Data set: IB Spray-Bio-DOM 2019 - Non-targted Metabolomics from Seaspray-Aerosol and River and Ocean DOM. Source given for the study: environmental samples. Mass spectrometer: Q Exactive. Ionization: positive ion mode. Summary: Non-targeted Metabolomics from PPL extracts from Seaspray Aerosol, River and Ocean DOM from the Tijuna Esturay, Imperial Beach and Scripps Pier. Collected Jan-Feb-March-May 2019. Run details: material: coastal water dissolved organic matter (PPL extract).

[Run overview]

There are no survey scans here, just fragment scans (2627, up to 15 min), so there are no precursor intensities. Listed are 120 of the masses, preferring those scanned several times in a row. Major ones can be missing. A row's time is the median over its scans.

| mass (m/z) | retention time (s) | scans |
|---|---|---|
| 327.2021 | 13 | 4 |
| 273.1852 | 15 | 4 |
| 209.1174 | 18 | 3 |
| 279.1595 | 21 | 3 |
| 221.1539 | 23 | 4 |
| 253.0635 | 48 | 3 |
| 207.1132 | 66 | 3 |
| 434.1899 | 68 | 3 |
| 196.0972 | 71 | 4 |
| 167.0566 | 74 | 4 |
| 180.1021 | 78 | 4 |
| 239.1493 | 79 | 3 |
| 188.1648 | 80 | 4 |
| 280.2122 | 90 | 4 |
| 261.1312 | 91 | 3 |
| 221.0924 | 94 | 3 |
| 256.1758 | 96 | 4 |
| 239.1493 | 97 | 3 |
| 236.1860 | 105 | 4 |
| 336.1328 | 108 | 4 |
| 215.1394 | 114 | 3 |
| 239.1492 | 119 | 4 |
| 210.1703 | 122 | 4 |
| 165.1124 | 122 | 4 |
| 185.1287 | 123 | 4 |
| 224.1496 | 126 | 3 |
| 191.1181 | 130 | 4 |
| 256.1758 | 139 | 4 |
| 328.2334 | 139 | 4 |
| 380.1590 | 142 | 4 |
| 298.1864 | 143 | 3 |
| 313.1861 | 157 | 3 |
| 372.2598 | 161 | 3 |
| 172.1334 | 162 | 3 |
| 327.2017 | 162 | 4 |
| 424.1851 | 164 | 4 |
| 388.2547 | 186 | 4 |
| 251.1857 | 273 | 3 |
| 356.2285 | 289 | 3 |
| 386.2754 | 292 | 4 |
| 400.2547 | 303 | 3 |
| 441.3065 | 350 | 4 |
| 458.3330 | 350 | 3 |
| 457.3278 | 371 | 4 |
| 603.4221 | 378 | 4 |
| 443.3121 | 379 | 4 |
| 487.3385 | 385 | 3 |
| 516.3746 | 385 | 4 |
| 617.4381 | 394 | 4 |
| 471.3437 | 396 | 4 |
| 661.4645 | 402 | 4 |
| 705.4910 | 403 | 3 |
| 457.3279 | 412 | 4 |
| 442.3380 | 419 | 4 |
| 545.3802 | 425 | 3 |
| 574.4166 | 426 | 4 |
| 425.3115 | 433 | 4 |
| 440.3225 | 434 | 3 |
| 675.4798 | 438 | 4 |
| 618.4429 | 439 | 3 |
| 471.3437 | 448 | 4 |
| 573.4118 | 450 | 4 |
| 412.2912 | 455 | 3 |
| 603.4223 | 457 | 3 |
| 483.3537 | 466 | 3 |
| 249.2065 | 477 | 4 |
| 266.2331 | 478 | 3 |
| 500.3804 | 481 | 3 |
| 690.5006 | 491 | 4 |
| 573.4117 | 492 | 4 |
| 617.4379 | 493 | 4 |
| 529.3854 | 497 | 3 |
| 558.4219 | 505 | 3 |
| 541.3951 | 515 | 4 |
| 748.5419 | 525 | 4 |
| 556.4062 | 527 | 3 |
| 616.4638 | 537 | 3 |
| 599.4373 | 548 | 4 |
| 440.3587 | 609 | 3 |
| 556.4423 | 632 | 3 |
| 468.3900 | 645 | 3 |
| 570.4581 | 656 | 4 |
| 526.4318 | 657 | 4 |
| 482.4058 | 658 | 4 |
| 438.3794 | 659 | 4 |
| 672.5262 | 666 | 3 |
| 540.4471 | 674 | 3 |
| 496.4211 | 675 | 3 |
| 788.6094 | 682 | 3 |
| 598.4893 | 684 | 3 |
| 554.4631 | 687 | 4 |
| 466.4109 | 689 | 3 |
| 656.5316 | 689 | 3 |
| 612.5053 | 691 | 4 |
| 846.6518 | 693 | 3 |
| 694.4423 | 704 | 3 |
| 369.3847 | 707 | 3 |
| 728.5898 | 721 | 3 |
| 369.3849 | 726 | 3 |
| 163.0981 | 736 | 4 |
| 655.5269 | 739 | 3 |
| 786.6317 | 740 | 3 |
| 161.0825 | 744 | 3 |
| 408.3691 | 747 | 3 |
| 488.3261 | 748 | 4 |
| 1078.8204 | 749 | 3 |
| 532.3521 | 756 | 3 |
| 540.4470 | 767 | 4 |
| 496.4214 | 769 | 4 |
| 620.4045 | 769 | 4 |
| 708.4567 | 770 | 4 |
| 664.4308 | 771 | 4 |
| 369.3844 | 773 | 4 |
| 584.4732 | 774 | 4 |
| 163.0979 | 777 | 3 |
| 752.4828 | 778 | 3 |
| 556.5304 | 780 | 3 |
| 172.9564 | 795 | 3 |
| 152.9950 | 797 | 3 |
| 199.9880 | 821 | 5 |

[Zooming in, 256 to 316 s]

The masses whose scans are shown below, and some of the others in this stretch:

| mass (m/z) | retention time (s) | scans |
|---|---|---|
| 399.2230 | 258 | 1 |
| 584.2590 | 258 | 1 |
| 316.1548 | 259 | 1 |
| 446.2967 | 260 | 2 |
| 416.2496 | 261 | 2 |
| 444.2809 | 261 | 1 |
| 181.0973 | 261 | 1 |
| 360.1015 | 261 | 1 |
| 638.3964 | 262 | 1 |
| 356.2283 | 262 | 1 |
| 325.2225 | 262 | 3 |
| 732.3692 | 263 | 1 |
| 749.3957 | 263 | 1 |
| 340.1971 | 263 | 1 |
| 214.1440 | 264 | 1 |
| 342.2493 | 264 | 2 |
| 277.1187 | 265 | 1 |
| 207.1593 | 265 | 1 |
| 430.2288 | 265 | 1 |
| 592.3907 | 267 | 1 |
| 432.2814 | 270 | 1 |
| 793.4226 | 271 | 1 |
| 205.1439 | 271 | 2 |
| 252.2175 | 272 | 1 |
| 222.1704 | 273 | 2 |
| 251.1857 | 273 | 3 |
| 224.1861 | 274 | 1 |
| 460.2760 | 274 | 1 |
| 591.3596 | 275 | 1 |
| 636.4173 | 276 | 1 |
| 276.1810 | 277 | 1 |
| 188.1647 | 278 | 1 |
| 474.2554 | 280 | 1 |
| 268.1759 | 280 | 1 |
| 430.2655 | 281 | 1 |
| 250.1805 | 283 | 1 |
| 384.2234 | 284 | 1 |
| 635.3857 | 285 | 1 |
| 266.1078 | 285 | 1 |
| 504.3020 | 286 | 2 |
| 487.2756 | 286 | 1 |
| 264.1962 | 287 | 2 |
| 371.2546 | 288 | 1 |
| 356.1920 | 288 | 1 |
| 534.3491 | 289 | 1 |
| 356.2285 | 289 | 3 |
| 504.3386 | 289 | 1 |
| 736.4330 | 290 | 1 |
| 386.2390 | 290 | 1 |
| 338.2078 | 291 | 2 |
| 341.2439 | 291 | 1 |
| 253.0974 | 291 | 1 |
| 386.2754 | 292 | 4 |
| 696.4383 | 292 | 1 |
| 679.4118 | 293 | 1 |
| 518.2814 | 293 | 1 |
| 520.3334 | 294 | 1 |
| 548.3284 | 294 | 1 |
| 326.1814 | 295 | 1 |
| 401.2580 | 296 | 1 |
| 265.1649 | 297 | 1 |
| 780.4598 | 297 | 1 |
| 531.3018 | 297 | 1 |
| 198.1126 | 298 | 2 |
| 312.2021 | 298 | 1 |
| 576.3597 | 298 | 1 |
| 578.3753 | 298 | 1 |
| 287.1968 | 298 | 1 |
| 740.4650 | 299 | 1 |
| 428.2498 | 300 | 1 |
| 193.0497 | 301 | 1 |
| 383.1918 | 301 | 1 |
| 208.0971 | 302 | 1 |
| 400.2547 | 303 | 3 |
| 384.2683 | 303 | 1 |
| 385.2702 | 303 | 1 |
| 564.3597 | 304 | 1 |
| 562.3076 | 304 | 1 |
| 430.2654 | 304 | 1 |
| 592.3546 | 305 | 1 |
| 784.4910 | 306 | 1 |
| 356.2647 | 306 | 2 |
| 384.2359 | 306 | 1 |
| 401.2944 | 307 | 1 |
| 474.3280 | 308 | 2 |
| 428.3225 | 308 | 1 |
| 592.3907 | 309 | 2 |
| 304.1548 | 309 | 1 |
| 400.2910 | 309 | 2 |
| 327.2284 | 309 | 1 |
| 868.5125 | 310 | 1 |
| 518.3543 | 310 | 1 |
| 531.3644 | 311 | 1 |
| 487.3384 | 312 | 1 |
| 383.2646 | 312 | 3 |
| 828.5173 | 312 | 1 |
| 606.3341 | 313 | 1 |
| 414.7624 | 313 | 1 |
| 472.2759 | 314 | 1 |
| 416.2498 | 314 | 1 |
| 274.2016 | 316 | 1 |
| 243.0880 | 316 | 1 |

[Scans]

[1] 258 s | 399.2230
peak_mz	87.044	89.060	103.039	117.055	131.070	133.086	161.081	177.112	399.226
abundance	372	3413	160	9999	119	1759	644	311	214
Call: Tentatively COC(=O)COCCOCCOCCOCCOCCOCCOCCO (C17H34O10, [M+H]+). (p = 0.60).
Peaks: 399.226 = precursor | 161.081 = C7H13O4+ | 117.055 = C5H9O3+ | 89.060 = C4H9O2+
Ranked candidates for C17H34O10 [M+H]+: COC(=O)COCCOCCOCCOCCOCCOCCOCCO 0.60 | O=C(O)CCOCCOCCOCCOCCOCCOCCOCCO 0.05 | other 0.35

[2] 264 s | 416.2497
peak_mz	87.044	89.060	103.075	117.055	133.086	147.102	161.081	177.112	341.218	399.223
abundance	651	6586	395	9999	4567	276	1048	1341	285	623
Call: Comes out with scan 1, and together they fit one molecule, C17H34O10, as [M+H]+ there and [M+NH4]+ here. [M+NH4]+ of C17H34O10; a weak lead is COC(=O)COCCOCCOCCOCCOCCOCCOCCO or something close to it. (p = 0.52). Class: Carboxylic acids and derivatives.
Peaks: 399.223 = C17H35O10+ (loss of NH3) | 177.112 = C8H17O4+ | 161.081 = C7H13O4+ | 117.055 = C5H9O3+ | 89.060 = C4H9O2+ | 87.044 = C4H7O2+
Ranked candidates for C17H34O10 [M+NH4]+: COC(=O)COCCOCCOCCOCCOCCOCCOCCO 0.38 | other 0.62

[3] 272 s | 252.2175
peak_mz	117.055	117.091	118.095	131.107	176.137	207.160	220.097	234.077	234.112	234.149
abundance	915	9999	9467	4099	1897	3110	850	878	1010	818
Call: C12H30NO4+; most likely C12H26O4 as [M+NH4]+. No structure assigned. (p = 0.87).
Peaks: 207.160 = C10H23O4+ (loss of C2H7N) | 131.107 = C7H15O2+ | 117.091 = C6H13O2+ | 117.055 = C5H9O3+

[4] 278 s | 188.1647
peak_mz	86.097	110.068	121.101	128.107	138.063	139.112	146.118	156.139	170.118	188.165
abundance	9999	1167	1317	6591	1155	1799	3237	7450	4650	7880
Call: Ion formula probably C10H22NO2+. This spectrum alone may not be enough to confirm it. (p = 0.84).
Peaks: 188.165 = precursor | 156.139 = C9H18NO+ (loss of CH4O) | 146.118 = C7H16NO2+ (loss of C3H6) | 139.112 = C9H15O+ | 128.107 = C7H14NO+ (loss of C3H8O) | 121.101 = C9H13+ | 86.097 = C5H12N+ (loss of C5H10O2)
Ranked candidates for C10H21NO2 [M+H]+: methyl 9-aminononanoate, COC(=O)CCCCCCCCN 0.19 | 10-amino-decanoic acid, NCCCCCCCCCC(=O)O 0.03 | other 0.78

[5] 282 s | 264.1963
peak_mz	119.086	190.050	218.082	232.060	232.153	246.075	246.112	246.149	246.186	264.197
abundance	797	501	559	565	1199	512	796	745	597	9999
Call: Ion formula probably C16H26NO2+.

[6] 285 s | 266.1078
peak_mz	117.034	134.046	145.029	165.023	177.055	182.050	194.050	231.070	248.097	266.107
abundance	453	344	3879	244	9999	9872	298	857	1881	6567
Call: Probably not a sample metabolite as such: calcium adduct ion, CaC9H23N2O2Cl+. (p = 0.55)

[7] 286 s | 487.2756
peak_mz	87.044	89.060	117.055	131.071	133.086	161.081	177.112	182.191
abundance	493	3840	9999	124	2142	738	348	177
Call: Tentatively COC(=O)COCCOCCOCCOCCOCCOCCOCCOCCOCCO (C21H42O12, [M+H]+). (p = 0.63). Class: Carboxylic acids and derivatives.
Peaks: 161.081 = C7H13O4+ | 117.055 = C5H9O3+ | 89.060 = C4H9O2+ | 87.044 = C4H7O2+
Ranked candidates for C21H42O12 [M+H]+: COC(=O)COCCOCCOCCOCCOCCOCCOCCOCCOCCO 0.63 | O=C(O)CCOCCOCCOCCOCCOCCOCCOCCOCCOCCO 0.07 | other 0.30

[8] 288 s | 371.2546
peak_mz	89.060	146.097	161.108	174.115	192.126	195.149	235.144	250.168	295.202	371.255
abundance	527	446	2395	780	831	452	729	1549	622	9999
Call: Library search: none. Ranked ion formulas (unconfirmed): C19H35N2O5+ 0.34. Fragments with one fitting formula: 161.108 C10H13N2+, 146.097 C10H12N+, 89.060 C4H9O2+. Commonly read as 89.060 (polyethylene glycol unit), though other structures fit.

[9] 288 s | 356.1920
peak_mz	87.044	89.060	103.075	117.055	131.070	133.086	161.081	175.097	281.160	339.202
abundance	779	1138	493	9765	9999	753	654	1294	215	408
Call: [M+NH4]+ of C14H26O9; a weak lead is COC(=O)COCCOCCOCCOCCOCC(=O)OC or something close to it. This scan alone may not settle the call. (p = 0.50).
Peaks: 175.097 = C8H15O4+ (loss of C6H15NO5) | 161.081 = C7H13O4+ (loss of C7H17NO5) | 131.070 = C6H11O3+ | 117.055 = C5H9O3+ | 103.075 = C5H11O2+ | 89.060 = C4H9O2+ | 87.044 = C4H7O2+
Ranked candidates for C14H26O9 [M+NH4]+: COC(=O)COCCOCCOCCOCCOCC(=O)OC 0.07 | O=C(O)CCOCCOCCOCCOCCOCCC(=O)O 0.04 | other 0.89

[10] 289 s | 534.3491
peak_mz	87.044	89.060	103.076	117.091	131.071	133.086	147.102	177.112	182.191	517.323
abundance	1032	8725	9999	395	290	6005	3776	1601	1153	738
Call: Likely COCCOCCOCCOCCOCCOCCOCCOCCOCCOCCOCCO (C23H48O12, [M+NH4]+). (p = 0.77). Class: Organooxygen compounds.
Peaks: 517.323 = C23H49O12+ (loss of NH3) | 182.191 = C12H24N+ | 177.112 = C8H17O4+ | 147.102 = C7H15O3+ | 103.076 = C5H11O2+ | 89.060 = C4H9O2+ | 87.044 = C4H7O2+
Ranked candidates for C23H48O12 [M+NH4]+: COCCOCCOCCOCCOCCOCCOCCOCCOCCOCCOCCO 0.77 | other 0.23

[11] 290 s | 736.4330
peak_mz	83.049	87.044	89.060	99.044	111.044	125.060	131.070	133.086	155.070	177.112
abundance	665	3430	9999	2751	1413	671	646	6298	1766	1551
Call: C32H66NO17+; most likely C32H62O17 as [M+NH4]+. No structure assigned. (p = 0.87).
Peaks: 177.112 = C8H17O4+ | 155.070 = C8H11O3+ | 131.070 = C6H11O3+ | 125.060 = C7H9O2+ | 111.044 = C6H7O2+ | 99.044 = C5H7O2+ | 89.060 = C4H9O2+ | 87.044 = C4H7O2+ | 83.049 = C5H7O+
Ranked candidates for C32H62O17 [M+NH4]+: OCCOCCOCCOCCOCCOCCOCCOC1COC2C(OCCOCCOCCOCCOCCOCCO)COC12 (in silico) 0.12 | other 0.88

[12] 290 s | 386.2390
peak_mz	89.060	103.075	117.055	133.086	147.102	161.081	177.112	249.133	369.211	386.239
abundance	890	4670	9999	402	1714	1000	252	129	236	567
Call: Tentatively COCCOCCOCCOCCOCCOCCOCC(=O)OC (C16H32O9, [M+NH4]+). (p = 0.68). Class: Carboxylic acids and derivatives.
Peaks: 386.239 = precursor | 161.081 = C7H13O4+ | 147.102 = C7H15O3+ | 117.055 = C5H9O3+ | 103.075 = C5H11O2+ | 89.060 = C4H9O2+
Ranked candidates for C16H32O9 [M+NH4]+: COCCOCCOCCOCCOCCOCCOCC(=O)OC 0.68 | COCCOCCOCCOCCOCCOCCOCCC(=O)O 0.03 | other 0.29

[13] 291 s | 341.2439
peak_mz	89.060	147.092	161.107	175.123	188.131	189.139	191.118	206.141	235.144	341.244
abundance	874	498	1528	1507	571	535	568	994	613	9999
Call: [M+H]+ of C18H32N2O4; a weak lead is CC(O)CN(CC(C)O)c1cccc(N(CC(C)O)CC(C)O)c1 or something close to it. (p = 0.50).
Peaks: 341.244 = precursor | 206.141 = C12H18N2O+• | 175.123 = C11H15N2+ | 161.107 = C10H13N2+ | 147.092 = C9H11N2+
Ranked candidates for C18H32N2O4 [M+H]+: CC(O)CN(CC(C)O)c1cccc(N(CC(C)O)CC(C)O)c1 0.29 | CC(O)CN(CC(C)O)c1ccc(N(CC(C)O)CC(C)O)cc1 0.05 | other 0.66

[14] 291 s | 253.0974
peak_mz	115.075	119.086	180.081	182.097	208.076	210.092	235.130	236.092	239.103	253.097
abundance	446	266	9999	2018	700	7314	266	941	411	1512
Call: Tentatively Oxcarbazepine, NC(=O)N1c2ccccc2CC(=O)c2ccccc21 (C15H12N2O2, [M+H]+). (p = 0.59).
Peaks: 253.097 = precursor | 210.092 = C14H12NO+ (loss of HNCO) | 208.076 = C14H10NO+ (loss of CH3NO) | 182.097 = C13H12N+ (loss of C2HNO2) | 180.081 = C13H10N+ (loss of C2H3NO2)
Ranked candidates for C15H12N2O2 [M+H]+: Oxcarbazepine, NC(=O)N1c2ccccc2CC(=O)c2ccccc21 0.59 | Carbamazepine-10,11-epoxide, NC(=O)N1c2ccccc2C2OC2c2ccccc21 0.19 | other 0.22

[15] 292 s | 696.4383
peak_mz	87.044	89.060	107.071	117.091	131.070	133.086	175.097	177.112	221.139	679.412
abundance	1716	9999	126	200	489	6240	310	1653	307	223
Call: Likely HO-PEG15-OH, OCCOCCOCCOCCOCCOCCOCCOCCOCCOCCOCCOCCOCCOCCOCCO (C30H62O16, [M+NH4]+). (p = 0.89). Class: Organooxygen compounds.
Peaks: 177.112 = C8H17O4+ | 131.070 = C6H11O3+ | 89.060 = C4H9O2+ | 87.044 = C4H7O2+
Ranked candidates for C30H62O16 [M+NH4]+: HO-PEG15-OH, OCCOCCOCCOCCOCCOCCOCCOCCOCCOCCOCCOCCOCCOCCOCCO 0.89 | other 0.11

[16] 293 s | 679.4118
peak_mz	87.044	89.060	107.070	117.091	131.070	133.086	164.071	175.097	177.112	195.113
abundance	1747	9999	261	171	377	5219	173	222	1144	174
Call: Comes out with scan 15, and the two masses fit one molecule, C30H62O16, as [M+NH4]+ there and [M+H]+ here. Likely HO-PEG15-OH, OCCOCCOCCOCCOCCOCCOCCOCCOCCOCCOCCOCCOCCOCCOCCO (C30H62O16, [M+H]+). (p = 0.86). Class: Organooxygen compounds.
Peaks: 177.112 = C8H17O4+ | 89.060 = C4H9O2+ | 87.044 = C4H7O2+
Ranked candidates for C30H62O16 [M+H]+: HO-PEG15-OH, OCCOCCOCCOCCOCCOCCOCCOCCOCCOCCOCCOCCOCCOCCOCCO 0.86 | other 0.14

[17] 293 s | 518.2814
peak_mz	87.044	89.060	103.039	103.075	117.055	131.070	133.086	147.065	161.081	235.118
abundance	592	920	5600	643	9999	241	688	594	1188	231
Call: Tentatively COC(=O)COCCOCCOCCOCCOCCOCCOCCOCCOCC(=O)O (C21H40O13, [M+NH4]+). (p = 0.67). Class: Carboxylic acids and derivatives.
Peaks: 161.081 = C7H13O4+ | 147.065 = C6H11O4+ | 117.055 = C5H9O3+ | 103.075 = C5H11O2+ | 103.039 = C4H7O3+ | 89.060 = C4H9O2+ | 87.044 = C4H7O2+
Ranked candidates for C21H40O13 [M+NH4]+: COC(=O)COCCOCCOCCOCCOCCOCCOCCOCCOCC(=O)O 0.67 | other 0.33

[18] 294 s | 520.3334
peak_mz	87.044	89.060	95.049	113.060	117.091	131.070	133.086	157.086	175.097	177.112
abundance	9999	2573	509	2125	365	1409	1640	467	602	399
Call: Likely undecaethylene glycol, OCCOCCOCCOCCOCCOCCOCCOCCOCCOCCOCCO (C22H46O12, [M+NH4]+). (p = 0.71). Class: Organooxygen compounds.
Peaks: 175.097 = C8H15O4+ | 157.086 = C8H13O3+ | 131.070 = C6H11O3+ | 113.060 = C6H9O2+ | 95.049 = C6H7O+ | 89.060 = C4H9O2+ | 87.044 = C4H7O2+
Ranked candidates for C22H46O12 [M+NH4]+: undecaethylene glycol, OCCOCCOCCOCCOCCOCCOCCOCCOCCOCCOCCO 0.71 | other 0.29

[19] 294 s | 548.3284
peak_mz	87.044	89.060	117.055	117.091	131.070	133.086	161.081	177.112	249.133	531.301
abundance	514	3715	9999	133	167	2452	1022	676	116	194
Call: Likely COC(=O)COCCOCCOCCOCCOCCOCCOCCOCCOCCOCCO (C23H46O13, [M+NH4]+). (p = 0.73).
Peaks: 177.112 = C8H17O4+ | 161.081 = C7H13O4+ | 117.055 = C5H9O3+ | 89.060 = C4H9O2+ | 87.044 = C4H7O2+
Ranked candidates for C23H46O13 [M+NH4]+: COC(=O)COCCOCCOCCOCCOCCOCCOCCOCCOCCOCCO 0.73 | O=C(O)CCOCCOCCOCCOCCOCCOCCOCCOCCOCCOCCO 0.04 | other 0.23

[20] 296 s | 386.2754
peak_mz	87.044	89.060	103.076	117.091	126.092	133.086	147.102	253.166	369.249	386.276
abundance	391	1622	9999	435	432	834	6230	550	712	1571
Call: [M+NH4]+ of C17H36O8; a weak lead is 1,3-bis[2-[2-(2-methoxyethoxy)ethoxy]ethoxy]propane, COCCOCCOCCOCCCOCCOCCOCCOC or something close to it. (p = 0.51). Class: Organooxygen compounds.
Peaks: 386.276 = precursor | 369.249 = C17H37O8+ (loss of NH3) | 253.166 = C11H25O6+ (loss of C6H15NO2) | 147.102 = C7H15O3+ | 117.091 = C6H13O2+ | 103.076 = C5H11O2+ | 89.060 = C4H9O2+

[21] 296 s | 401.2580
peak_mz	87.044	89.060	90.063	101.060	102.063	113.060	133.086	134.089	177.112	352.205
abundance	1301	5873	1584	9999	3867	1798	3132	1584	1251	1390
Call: Ion formula probably C17H38NO9+. The selected precursor is its M+1 isotope peak. (p = 0.74)

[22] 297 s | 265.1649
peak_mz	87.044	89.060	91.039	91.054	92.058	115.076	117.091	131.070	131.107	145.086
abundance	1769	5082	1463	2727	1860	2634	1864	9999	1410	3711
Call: C12H25O6+; most likely C12H24O6 as [M+H]+. No structure assigned. (p = 0.86).
Peaks: 145.086 = C7H13O3+ (loss of C5H12O3) | 131.107 = C7H15O2+ (loss of C5H10O4) | 131.070 = C6H11O3+ (loss of C6H14O3) | 117.091 = C6H13O2+ (loss of C6H12O4) | 115.076 = C6H11O2+ (loss of C6H14O4) | 91.054 = C7H7+ | 91.039 = C3H7O3+ (loss of C9H18O3) | 89.060 = C4H9O2+ (loss of C8H16O4) | 87.044 = C4H7O2+ (loss of C8H18O4)
Ranked candidates for C12H24O6 [M+H]+: 18-Crown-6, C1COCCOCCOCCOCCOCCO1 0.18 | other 0.82

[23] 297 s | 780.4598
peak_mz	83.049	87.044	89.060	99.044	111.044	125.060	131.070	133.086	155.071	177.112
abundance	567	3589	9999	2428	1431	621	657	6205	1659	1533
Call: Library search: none. No formula scored well. Fragments with one fitting formula: 155.071 C8H11O3+, 131.070 C6H11O3+, 125.060 C7H9O2+, 111.044 C6H7O2+, 99.044 C5H7O2+, 89.060 C4H9O2+, 87.044 C4H7O2+, 83.049 C5H7O+. Commonly read as 89.060 (polyethylene glycol unit), though other structures fit.

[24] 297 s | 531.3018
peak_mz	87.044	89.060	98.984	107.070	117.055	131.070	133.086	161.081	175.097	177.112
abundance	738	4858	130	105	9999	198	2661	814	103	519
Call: Elutes with scan 19, and the two masses fit one molecule, C23H46O13, as [M+NH4]+ there and [M+H]+ here. Tentatively COC(=O)COCCOCCOCCOCCOCCOCCOCCOCCOCCOCCO (C23H46O13, [M+H]+). (p = 0.68).
Peaks: 177.112 = C8H17O4+ | 161.081 = C7H13O4+ | 117.055 = C5H9O3+ | 89.060 = C4H9O2+ | 87.044 = C4H7O2+
Ranked candidates for C23H46O13 [M+H]+: COC(=O)COCCOCCOCCOCCOCCOCCOCCOCCOCCOCCO 0.68 | O=C(O)CCOCCOCCOCCOCCOCCOCCOCCOCCOCCOCCO 0.03 | other 0.29

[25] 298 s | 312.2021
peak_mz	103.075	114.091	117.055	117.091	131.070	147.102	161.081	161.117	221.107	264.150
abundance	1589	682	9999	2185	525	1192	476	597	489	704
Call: C13H30NO7+; most likely C13H26O7 as [M+NH4]+. No structure assigned. (p = 0.97). Class: Carboxylic acids and derivatives.
Peaks: 161.117 = C8H17O3+ (loss of C5H13NO4) | 161.081 = C7H13O4+ | 147.102 = C7H15O3+ (loss of C6H15NO4) | 131.070 = C6H11O3+ | 117.091 = C6H13O2+ (loss of C7H17NO5) | 117.055 = C5H9O3+ | 103.075 = C5H11O2+
Ranked candidates for C13H26O7 [M+NH4]+: CCOCCOCCOCCOCCOCC(=O)OC 0.23 | CCOC(=O)COCCOCCOCCOCCOC 0.06 | other 0.71

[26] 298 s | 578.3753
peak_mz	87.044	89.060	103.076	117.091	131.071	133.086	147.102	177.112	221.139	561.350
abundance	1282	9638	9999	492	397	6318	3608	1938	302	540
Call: Likely COCCOCCOCCOCCOCCOCCOCCOCCOCCOCCOCCOCCO (C25H52O13, [M+NH4]+). (p = 0.70). Class: Organooxygen compounds.
Peaks: 561.350 = C25H53O13+ (loss of NH3) | 177.112 = C8H17O4+ | 147.102 = C7H15O3+ | 117.091 = C6H13O2+ | 103.076 = C5H11O2+ | 89.060 = C4H9O2+ | 87.044 = C4H7O2+
Ranked candidates for C25H52O13 [M+NH4]+: COCCOCCOCCOCCOCCOCCOCCOCCOCCOCCOCCOCCO 0.70 | other 0.30

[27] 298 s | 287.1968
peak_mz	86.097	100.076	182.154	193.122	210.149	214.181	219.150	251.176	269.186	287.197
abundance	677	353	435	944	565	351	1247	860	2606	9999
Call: Ion formula probably C14H27N2O4+. (p = 0.82).
Peaks: 287.197 = precursor | 269.186 = C14H25N2O3+ (loss of H2O) | 251.176 = C14H23N2O2+ (loss of 2 H2O) | 219.150 = C13H19N2O+ | 214.181 = C12H24NO2+ (loss of C2H3NO2) | 210.149 = C12H20NO2+ (loss of C2H7NO2) | 193.122 = C12H17O2+ | 182.154 = C11H20NO+ (loss of C3H7NO3) | 100.076 = C5H10NO+ (loss of C9H17NO3) | 86.097 = C5H12N+

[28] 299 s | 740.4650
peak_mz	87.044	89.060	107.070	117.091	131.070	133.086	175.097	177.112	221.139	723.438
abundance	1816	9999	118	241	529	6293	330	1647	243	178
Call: Likely HO-PEG16-OH, OCCOCCOCCOCCOCCOCCOCCOCCOCCOCCOCCOCCOCCOCCOCCOCCO (C32H66O17, [M+NH4]+). (p = 0.84). Class: Organooxygen compounds.
Peaks: 177.112 = C8H17O4+ | 131.070 = C6H11O3+ | 89.060 = C4H9O2+ | 87.044 = C4H7O2+
Ranked candidates for C32H66O17 [M+NH4]+: HO-PEG16-OH, OCCOCCOCCOCCOCCOCCOCCOCCOCCOCCOCCOCCOCCOCCOCCOCCO 0.84 | other 0.16

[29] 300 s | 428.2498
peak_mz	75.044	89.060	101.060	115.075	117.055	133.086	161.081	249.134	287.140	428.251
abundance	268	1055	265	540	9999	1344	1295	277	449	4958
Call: Ion formula probably C18H38NO10+. This scan alone may not settle the call. (p = 0.74).
Peaks: 428.251 = precursor | 161.081 = C7H13O4+ | 117.055 = C5H9O3+ | 115.075 = C6H11O2+ | 89.060 = C4H9O2+

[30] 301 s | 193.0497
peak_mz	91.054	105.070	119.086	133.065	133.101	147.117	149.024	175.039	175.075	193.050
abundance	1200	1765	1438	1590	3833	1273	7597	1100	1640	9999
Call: Ion formula probably C10H9O4+. Possibly formed in the source. (p = 0.54).
Peaks: 193.050 = precursor | 175.039 = C10H7O3+ (loss of H2O) | 149.024 = C8H5O3+ (loss of C2H4O) | 105.070 = C8H9+ (loss of C2O4) | 91.054 = C7H7+ (loss of C3H2O4)

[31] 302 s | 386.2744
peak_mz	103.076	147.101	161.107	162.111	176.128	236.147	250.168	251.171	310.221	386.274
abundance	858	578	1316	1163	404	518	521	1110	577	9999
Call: Ion formula probably C17H40NO8+. This scan alone may not settle the call.

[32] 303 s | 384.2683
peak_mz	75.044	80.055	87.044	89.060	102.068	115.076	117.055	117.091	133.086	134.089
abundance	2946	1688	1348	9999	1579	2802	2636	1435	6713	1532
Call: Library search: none. No formula scored well. Fragments with one fitting formula: 117.091 C6H13O2+, 117.055 C5H9O3+, 115.076 C6H11O2+, 89.060 C4H9O2+, 87.044 C4H7O2+, 75.044 C3H7O2+. Commonly read as 89.060 (polyethylene glycol unit), though other structures fit.

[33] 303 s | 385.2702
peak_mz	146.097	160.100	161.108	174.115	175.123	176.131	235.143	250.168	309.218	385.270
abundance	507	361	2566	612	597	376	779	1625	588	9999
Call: Ion formula probably C20H37N2O5+. (p = 0.61).
Peaks: 385.270 = precursor | 309.218 = C17H29N2O3+ (loss of C3H8O2) | 250.168 = C14H22N2O2+• | 176.131 = C11H16N2+• | 175.123 = C11H15N2+ | 174.115 = C11H14N2+• | 161.108 = C10H13N2+ | 160.100 = C10H12N2+• | 146.097 = C10H12N+

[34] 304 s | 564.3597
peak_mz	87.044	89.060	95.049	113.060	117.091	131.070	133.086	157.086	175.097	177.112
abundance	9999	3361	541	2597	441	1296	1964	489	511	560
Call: Likely dodecaethylene glycol, OCCOCCOCCOCCOCCOCCOCCOCCOCCOCCOCCOCCO (C24H50O13, [M+NH4]+). (p = 0.86). Class: Organooxygen compounds.
Peaks: 177.112 = C8H17O4+ | 175.097 = C8H15O4+ | 157.086 = C8H13O3+ | 131.070 = C6H11O3+ | 117.091 = C6H13O2+ | 113.060 = C6H9O2+ | 95.049 = C6H7O+ | 89.060 = C4H9O2+ | 87.044 = C4H7O2+
Ranked candidates for C24H50O13 [M+NH4]+: dodecaethylene glycol, OCCOCCOCCOCCOCCOCCOCCOCCOCCOCCOCCOCCO 0.86 | other 0.14

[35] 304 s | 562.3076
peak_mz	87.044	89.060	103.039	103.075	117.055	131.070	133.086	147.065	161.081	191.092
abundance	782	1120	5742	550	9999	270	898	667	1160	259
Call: Tentatively COC(=O)COCCOCCOCCOCCOCCOCCOCCOCCOCCOCC(=O)O (C23H44O14, [M+NH4]+). (p = 0.63). Class: Carboxylic acids and derivatives.
Peaks: 161.081 = C7H13O4+ | 147.065 = C6H11O4+ | 117.055 = C5H9O3+ | 103.075 = C5H11O2+ | 103.039 = C4H7O3+ | 89.060 = C4H9O2+ | 87.044 = C4H7O2+
Ranked candidates for C23H44O14 [M+NH4]+: COC(=O)COCCOCCOCCOCCOCCOCCOCCOCCOCCOCC(=O)O 0.63 | other 0.37

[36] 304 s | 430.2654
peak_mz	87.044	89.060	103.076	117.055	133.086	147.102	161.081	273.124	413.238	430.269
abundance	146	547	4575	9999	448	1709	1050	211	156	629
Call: Tentatively COCCOCCOCCOCCOCCOCCOCCOCC(=O)OC (C18H36O10, [M+NH4]+). (p = 0.68).
Peaks: 430.269 = precursor | 161.081 = C7H13O4+ | 147.102 = C7H15O3+ | 117.055 = C5H9O3+ | 103.076 = C5H11O2+ | 89.060 = C4H9O2+
Ranked candidates for C18H36O10 [M+NH4]+: COCCOCCOCCOCCOCCOCCOCCOCC(=O)OC 0.68 | COCCOCCOCCOCCOCCOCCOCCOCCC(=O)O 0.05 | other 0.27

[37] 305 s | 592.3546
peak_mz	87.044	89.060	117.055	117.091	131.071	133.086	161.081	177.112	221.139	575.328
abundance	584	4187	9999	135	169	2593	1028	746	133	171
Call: Likely COC(=O)COCCOCCOCCOCCOCCOCCOCCOCCOCCOCCOCCO (C25H50O14, [M+NH4]+). (p = 0.74).
Peaks: 177.112 = C8H17O4+ | 161.081 = C7H13O4+ | 117.055 = C5H9O3+ | 89.060 = C4H9O2+ | 87.044 = C4H7O2+
Ranked candidates for C25H50O14 [M+NH4]+: COC(=O)COCCOCCOCCOCCOCCOCCOCCOCCOCCOCCOCCO 0.74 | other 0.26

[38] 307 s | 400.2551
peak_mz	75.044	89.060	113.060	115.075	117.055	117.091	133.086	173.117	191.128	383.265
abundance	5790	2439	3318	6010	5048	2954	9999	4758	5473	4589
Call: C17H38NO9+; most likely C17H34O9 as [M+NH4]+. No structure assigned. (p = 0.83). Class: Carboxylic acids and derivatives. This scan alone may not settle the call.
Peaks: 191.128 = C9H19O4+ | 173.117 = C9H17O3+ | 117.091 = C6H13O2+ | 117.055 = C5H9O3+ | 115.075 = C6H11O2+ | 113.060 = C6H9O2+ | 89.060 = C4H9O2+ | 75.044 = C3H7O2+
Ranked candidates: COCCOCCOCCOCCOCCOCCOCCC(=O)OC as [M+NH4]+ 0.14 | CCOCCOCCOCCOCCOCCOCCOCC(=O)OC as [M+NH4]+ 0.05 | COCCOCCOCCOCCOCCOCCOCCOCCON as [M+H]+ 0.04 | other 0.77

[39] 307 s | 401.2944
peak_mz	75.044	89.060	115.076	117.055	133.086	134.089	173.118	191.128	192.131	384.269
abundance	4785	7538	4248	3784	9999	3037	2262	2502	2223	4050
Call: C18H42NO8+; most likely C18H38O8 as [M+NH4]+. No structure assigned. The selected precursor is its M+1 isotope peak. (p = 0.83)

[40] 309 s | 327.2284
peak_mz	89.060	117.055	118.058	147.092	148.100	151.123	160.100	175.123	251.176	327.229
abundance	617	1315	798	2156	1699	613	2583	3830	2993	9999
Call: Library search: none. Ranked ion formulas (unconfirmed): C17H31N2O4+ 0.62. If C17H31N2O4+: fragment formulas: 251.176 C14H23N2O2+, 175.123 C11H15N2+, 151.123 C9H15N2+, 147.092 C9H11N2+, 117.055 C5H9O3+.

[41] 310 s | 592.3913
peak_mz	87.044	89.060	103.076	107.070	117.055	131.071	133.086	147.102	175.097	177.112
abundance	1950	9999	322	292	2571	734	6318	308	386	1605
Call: [M+NH4]+ of C26H54O13; a weak lead is OCCOCCOCCOCCOCCOCCCCOCCOCCOCCOCCOCCOCCO or something close to it. (p = 0.51). Class: Organooxygen compounds.
Peaks: 177.112 = C8H17O4+ | 131.071 = C6H11O3+ | 117.055 = C5H9O3+ | 89.060 = C4H9O2+ | 87.044 = C4H7O2+

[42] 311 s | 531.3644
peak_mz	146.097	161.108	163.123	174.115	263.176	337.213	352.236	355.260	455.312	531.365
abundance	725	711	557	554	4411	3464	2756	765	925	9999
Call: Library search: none. Ranked ion formulas (unconfirmed): C27H51N2O8+ 0.37. Fragments with one fitting formula: 163.123 C10H15N2+, 161.108 C10H13N2+, 146.097 C10H12N+.

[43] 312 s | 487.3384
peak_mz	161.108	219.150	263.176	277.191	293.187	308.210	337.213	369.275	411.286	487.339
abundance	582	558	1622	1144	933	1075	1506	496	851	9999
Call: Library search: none. No formula scored well. Fragments with one fitting formula: 161.108 C10H13N2+.

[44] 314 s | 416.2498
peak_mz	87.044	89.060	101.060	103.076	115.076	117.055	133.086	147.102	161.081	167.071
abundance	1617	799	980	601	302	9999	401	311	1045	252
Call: [M+NH4]+ of C17H34O10; a weak lead is COC(=O)COCCOCCOCCOCCOCCOCCOCCO or something close to it. (p = 0.50). Class: Carboxylic acids and derivatives.
Peaks: 161.081 = C7H13O4+ | 117.055 = C5H9O3+ | 103.076 = C5H11O2+ | 101.060 = C5H9O2+ | 89.060 = C4H9O2+ | 87.044 = C4H7O2+
Ranked candidates for C17H34O10 [M+NH4]+: COC(=O)COCCOCCOCCOCCOCCOCCOCCO 0.39 | O=C(O)CCOCCOCCOCCOCCOCCOCCOCCO 0.08 | other 0.53

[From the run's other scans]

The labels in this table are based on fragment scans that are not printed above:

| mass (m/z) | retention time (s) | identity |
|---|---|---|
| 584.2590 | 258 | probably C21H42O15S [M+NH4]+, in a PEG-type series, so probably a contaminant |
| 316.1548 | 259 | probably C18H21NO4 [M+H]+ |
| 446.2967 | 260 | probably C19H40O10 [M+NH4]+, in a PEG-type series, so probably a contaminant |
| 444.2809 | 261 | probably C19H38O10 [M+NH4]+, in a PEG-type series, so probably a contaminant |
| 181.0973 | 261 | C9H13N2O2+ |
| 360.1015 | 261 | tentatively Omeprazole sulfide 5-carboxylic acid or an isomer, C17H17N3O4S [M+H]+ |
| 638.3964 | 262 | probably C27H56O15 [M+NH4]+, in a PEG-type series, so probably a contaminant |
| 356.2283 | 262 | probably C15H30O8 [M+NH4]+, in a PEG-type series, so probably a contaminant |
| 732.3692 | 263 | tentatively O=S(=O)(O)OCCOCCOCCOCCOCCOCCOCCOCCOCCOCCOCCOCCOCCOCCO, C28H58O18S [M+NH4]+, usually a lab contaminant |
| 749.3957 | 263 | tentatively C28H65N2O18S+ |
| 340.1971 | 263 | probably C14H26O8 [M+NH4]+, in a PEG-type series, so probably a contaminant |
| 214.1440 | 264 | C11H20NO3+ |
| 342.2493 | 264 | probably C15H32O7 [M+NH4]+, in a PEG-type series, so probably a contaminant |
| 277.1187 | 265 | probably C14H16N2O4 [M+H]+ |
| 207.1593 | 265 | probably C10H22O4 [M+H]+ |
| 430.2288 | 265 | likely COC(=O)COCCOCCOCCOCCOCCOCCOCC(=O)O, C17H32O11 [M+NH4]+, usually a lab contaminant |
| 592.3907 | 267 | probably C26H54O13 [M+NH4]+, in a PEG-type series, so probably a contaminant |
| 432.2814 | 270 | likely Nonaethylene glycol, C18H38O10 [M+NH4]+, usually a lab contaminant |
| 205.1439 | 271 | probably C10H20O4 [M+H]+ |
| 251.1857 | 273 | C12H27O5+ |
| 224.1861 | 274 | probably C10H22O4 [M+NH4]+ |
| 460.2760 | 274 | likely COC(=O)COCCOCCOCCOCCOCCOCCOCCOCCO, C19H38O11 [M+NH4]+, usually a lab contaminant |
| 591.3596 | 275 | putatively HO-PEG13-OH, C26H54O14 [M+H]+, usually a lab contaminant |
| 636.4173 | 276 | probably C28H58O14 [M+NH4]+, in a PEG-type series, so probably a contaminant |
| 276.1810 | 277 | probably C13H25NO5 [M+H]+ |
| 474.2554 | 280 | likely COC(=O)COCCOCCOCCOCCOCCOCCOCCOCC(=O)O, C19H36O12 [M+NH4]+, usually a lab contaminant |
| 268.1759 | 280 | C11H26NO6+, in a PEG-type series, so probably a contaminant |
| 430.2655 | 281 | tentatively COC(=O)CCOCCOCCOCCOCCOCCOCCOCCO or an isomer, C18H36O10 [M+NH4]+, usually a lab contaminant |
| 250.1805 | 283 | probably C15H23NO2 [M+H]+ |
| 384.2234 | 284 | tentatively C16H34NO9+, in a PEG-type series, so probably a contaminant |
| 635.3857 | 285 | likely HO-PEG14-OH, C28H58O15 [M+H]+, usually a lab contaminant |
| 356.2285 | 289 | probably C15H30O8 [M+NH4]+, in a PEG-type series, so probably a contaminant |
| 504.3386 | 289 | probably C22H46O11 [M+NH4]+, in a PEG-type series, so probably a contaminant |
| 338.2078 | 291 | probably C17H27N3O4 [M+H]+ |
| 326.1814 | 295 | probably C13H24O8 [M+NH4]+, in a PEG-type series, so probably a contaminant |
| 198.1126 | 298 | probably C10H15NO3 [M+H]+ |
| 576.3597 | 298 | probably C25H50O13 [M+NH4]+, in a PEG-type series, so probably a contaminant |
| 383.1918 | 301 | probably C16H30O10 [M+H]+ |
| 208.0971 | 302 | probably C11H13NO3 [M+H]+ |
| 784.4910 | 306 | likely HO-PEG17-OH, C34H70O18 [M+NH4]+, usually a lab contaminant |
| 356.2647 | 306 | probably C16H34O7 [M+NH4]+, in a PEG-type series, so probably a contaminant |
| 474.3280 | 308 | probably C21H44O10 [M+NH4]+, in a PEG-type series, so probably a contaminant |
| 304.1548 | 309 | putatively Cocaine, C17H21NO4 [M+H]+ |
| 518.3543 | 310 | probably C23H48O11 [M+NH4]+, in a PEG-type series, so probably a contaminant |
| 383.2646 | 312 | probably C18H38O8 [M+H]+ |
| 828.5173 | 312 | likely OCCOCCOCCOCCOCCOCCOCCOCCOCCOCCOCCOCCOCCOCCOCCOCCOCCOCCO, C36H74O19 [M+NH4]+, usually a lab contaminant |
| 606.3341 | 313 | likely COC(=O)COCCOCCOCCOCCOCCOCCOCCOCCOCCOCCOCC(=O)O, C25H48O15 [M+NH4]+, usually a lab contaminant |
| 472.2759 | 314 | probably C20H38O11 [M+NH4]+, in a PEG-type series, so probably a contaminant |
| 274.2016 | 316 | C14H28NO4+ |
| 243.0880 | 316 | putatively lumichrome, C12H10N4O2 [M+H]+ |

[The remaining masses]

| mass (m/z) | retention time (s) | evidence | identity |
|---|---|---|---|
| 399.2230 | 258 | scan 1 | tentatively COC(=O)COCCOCCOCCOCCOCCOCCOCCO, C17H34O10 [M+H]+, usually a lab contaminant |
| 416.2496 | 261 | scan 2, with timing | probably [M+NH4]+ of the molecule that gives 399.2230 (tentatively COC(=O)COCCOCCOCCOCCOCCOCCOCCO), usually a lab contaminant |
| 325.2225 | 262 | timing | probably [M+H]+ of the molecule that gives 342.2493 (C15H32O7), in a PEG-type series, so probably a contaminant |
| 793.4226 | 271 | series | probably an ethoxylated polymer, in a series 44.026 Da apart in neutral mass |
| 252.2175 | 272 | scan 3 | probably C12H26O4 [M+NH4]+ |
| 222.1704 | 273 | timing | probably [M+NH4]+ of the molecule that gives 205.1439 (C10H20O4) |
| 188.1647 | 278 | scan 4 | tentatively C10H22NO2+ |
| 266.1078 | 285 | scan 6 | probably a calcium adduct ion |
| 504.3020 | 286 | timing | probably [M+NH4]+ of the molecule that gives 487.2756 (tentatively COC(=O)COCCOCCOCCOCCOCCOCCOCCOCCOCCO), usually a lab contaminant |
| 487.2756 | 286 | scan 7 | tentatively COC(=O)COCCOCCOCCOCCOCCOCCOCCOCCOCCO, C21H42O12 [M+H]+, usually a lab contaminant |
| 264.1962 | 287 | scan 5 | tentatively C16H26NO2+ |
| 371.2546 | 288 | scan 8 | not assigned |
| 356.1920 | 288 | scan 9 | tentatively COC(=O)COCCOCCOCCOCCOCC(=O)OC or an isomer, C14H26O9 [M+NH4]+, usually a lab contaminant |
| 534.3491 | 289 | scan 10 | likely COCCOCCOCCOCCOCCOCCOCCOCCOCCOCCOCCO, C23H48O12 [M+NH4]+, usually a lab contaminant |
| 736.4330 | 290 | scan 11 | probably C32H62O17 [M+NH4]+, in a PEG-type series, so probably a contaminant |
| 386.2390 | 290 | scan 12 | tentatively COCCOCCOCCOCCOCCOCCOCC(=O)OC, C16H32O9 [M+NH4]+, usually a lab contaminant |
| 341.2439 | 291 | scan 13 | tentatively CC(O)CN(CC(C)O)c1cccc(N(CC(C)O)CC(C)O)c1 or an isomer, C18H32N2O4 [M+H]+ |
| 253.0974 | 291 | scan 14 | tentatively Oxcarbazepine, C15H12N2O2 [M+H]+ |
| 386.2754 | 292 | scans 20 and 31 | tentatively 1,3-bis[2-[2-(2-methoxyethoxy)ethoxy]ethoxy]propane or an isomer, C17H36O8 [M+NH4]+, usually a lab contaminant |
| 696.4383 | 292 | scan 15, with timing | probably [M+NH4]+ of the molecule that gives 679.4118 (likely HO-PEG15-OH), usually a lab contaminant |
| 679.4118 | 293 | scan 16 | likely HO-PEG15-OH, C30H62O16 [M+H]+, usually a lab contaminant |
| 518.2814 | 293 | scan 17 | tentatively COC(=O)COCCOCCOCCOCCOCCOCCOCCOCCOCC(=O)O, C21H40O13 [M+NH4]+, usually a lab contaminant |
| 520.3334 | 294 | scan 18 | likely undecaethylene glycol, C22H46O12 [M+NH4]+, usually a lab contaminant |
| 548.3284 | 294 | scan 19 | likely COC(=O)COCCOCCOCCOCCOCCOCCOCCOCCOCCOCCO, C23H46O13 [M+NH4]+, usually a lab contaminant |
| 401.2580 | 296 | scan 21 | perhaps an isotope peak of C17H38NO9+ |
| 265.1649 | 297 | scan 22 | probably C12H24O6 [M+H]+ |
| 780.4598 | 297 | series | probably an ethoxylated polymer, in a series 44.026 Da apart in neutral mass |
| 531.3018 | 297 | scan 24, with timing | probably [M+H]+ of the molecule that gives 548.3284 (likely COC(=O)COCCOCCOCCOCCOCCOCCOCCOCCOCCOCCO), usually a lab contaminant |
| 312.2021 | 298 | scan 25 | probably C13H26O7 [M+NH4]+, in a PEG-type series, so probably a contaminant |
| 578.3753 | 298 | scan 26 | likely COCCOCCOCCOCCOCCOCCOCCOCCOCCOCCOCCOCCO, C25H52O13 [M+NH4]+, usually a lab contaminant |
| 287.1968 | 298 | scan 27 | tentatively C14H27N2O4+ |
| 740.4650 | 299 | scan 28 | likely HO-PEG16-OH, C32H66O17 [M+NH4]+, usually a lab contaminant |
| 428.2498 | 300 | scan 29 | tentatively C18H38NO10+, in a PEG-type series, so probably a contaminant |
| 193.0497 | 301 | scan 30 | tentatively C10H9O4+ |
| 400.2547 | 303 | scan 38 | probably C17H34O9 [M+NH4]+, in a PEG-type series, so probably a contaminant |
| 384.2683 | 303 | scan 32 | not assigned |
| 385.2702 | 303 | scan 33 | tentatively C20H37N2O5+ |
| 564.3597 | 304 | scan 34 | likely dodecaethylene glycol, C24H50O13 [M+NH4]+, usually a lab contaminant |
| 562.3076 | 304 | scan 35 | tentatively COC(=O)COCCOCCOCCOCCOCCOCCOCCOCCOCCOCC(=O)O, C23H44O14 [M+NH4]+, usually a lab contaminant |
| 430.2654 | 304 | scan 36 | tentatively COCCOCCOCCOCCOCCOCCOCCOCC(=O)OC, C18H36O10 [M+NH4]+, usually a lab contaminant |
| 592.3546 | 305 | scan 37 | likely COC(=O)COCCOCCOCCOCCOCCOCCOCCOCCOCCOCCOCCO, C25H50O14 [M+NH4]+, usually a lab contaminant |
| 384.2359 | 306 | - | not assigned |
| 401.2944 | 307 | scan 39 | perhaps an isotope peak of C18H42NO8+ |
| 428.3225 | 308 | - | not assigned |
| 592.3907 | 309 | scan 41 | tentatively OCCOCCOCCOCCOCCOCCCCOCCOCCOCCOCCOCCOCCO or an isomer, C26H54O13 [M+NH4]+, usually a lab contaminant |
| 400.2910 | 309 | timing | probably [M+NH4]+ of the molecule that gives 383.2646 (C18H38O8) |
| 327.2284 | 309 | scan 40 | not assigned |
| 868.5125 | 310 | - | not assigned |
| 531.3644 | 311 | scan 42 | not assigned |
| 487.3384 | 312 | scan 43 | not assigned |
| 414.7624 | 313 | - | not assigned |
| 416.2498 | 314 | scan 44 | tentatively COC(=O)COCCOCCOCCOCCOCCOCCOCCO or an isomer, C17H34O10 [M+NH4]+, usually a lab contaminant |

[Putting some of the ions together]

- At 258 s, 2 masses probably come from one molecule, tentatively COC(=O)COCCOCCOCCOCCOCCOCCOCCO (C17H34O10), usually a lab contaminant: 399.2230 [M+H]+ and 416.2496 [M+NH4]+.
- At 264 s, 2 masses probably come from one molecule, C15H32O7, in a PEG-type series, so probably a contaminant: 342.2493 [M+NH4]+ and 325.2225 [M+H]+.
- At 271 s, 2 masses probably come from one molecule, C10H20O4: 205.1439 [M+H]+ and 222.1704 [M+NH4]+.
- At 286 s, 2 masses probably come from one molecule, tentatively COC(=O)COCCOCCOCCOCCOCCOCCOCCOCCOCCO (C21H42O12), usually a lab contaminant: 487.2756 [M+H]+ and 504.3020 [M+NH4]+.
- At 293 s, 2 masses probably come from one molecule, likely HO-PEG15-OH (C30H62O16), usually a lab contaminant: 679.4118 [M+H]+ and 696.4383 [M+NH4]+.
- At 294 s, 2 masses probably come from one molecule, likely COC(=O)COCCOCCOCCOCCOCCOCCOCCOCCOCCOCCO (C23H46O13), usually a lab contaminant: 548.3284 [M+NH4]+ and 531.3018 [M+H]+.
- At 312 s, 2 masses probably come from one molecule, C18H38O8: 383.2646 [M+H]+ and 400.2910 [M+NH4]+.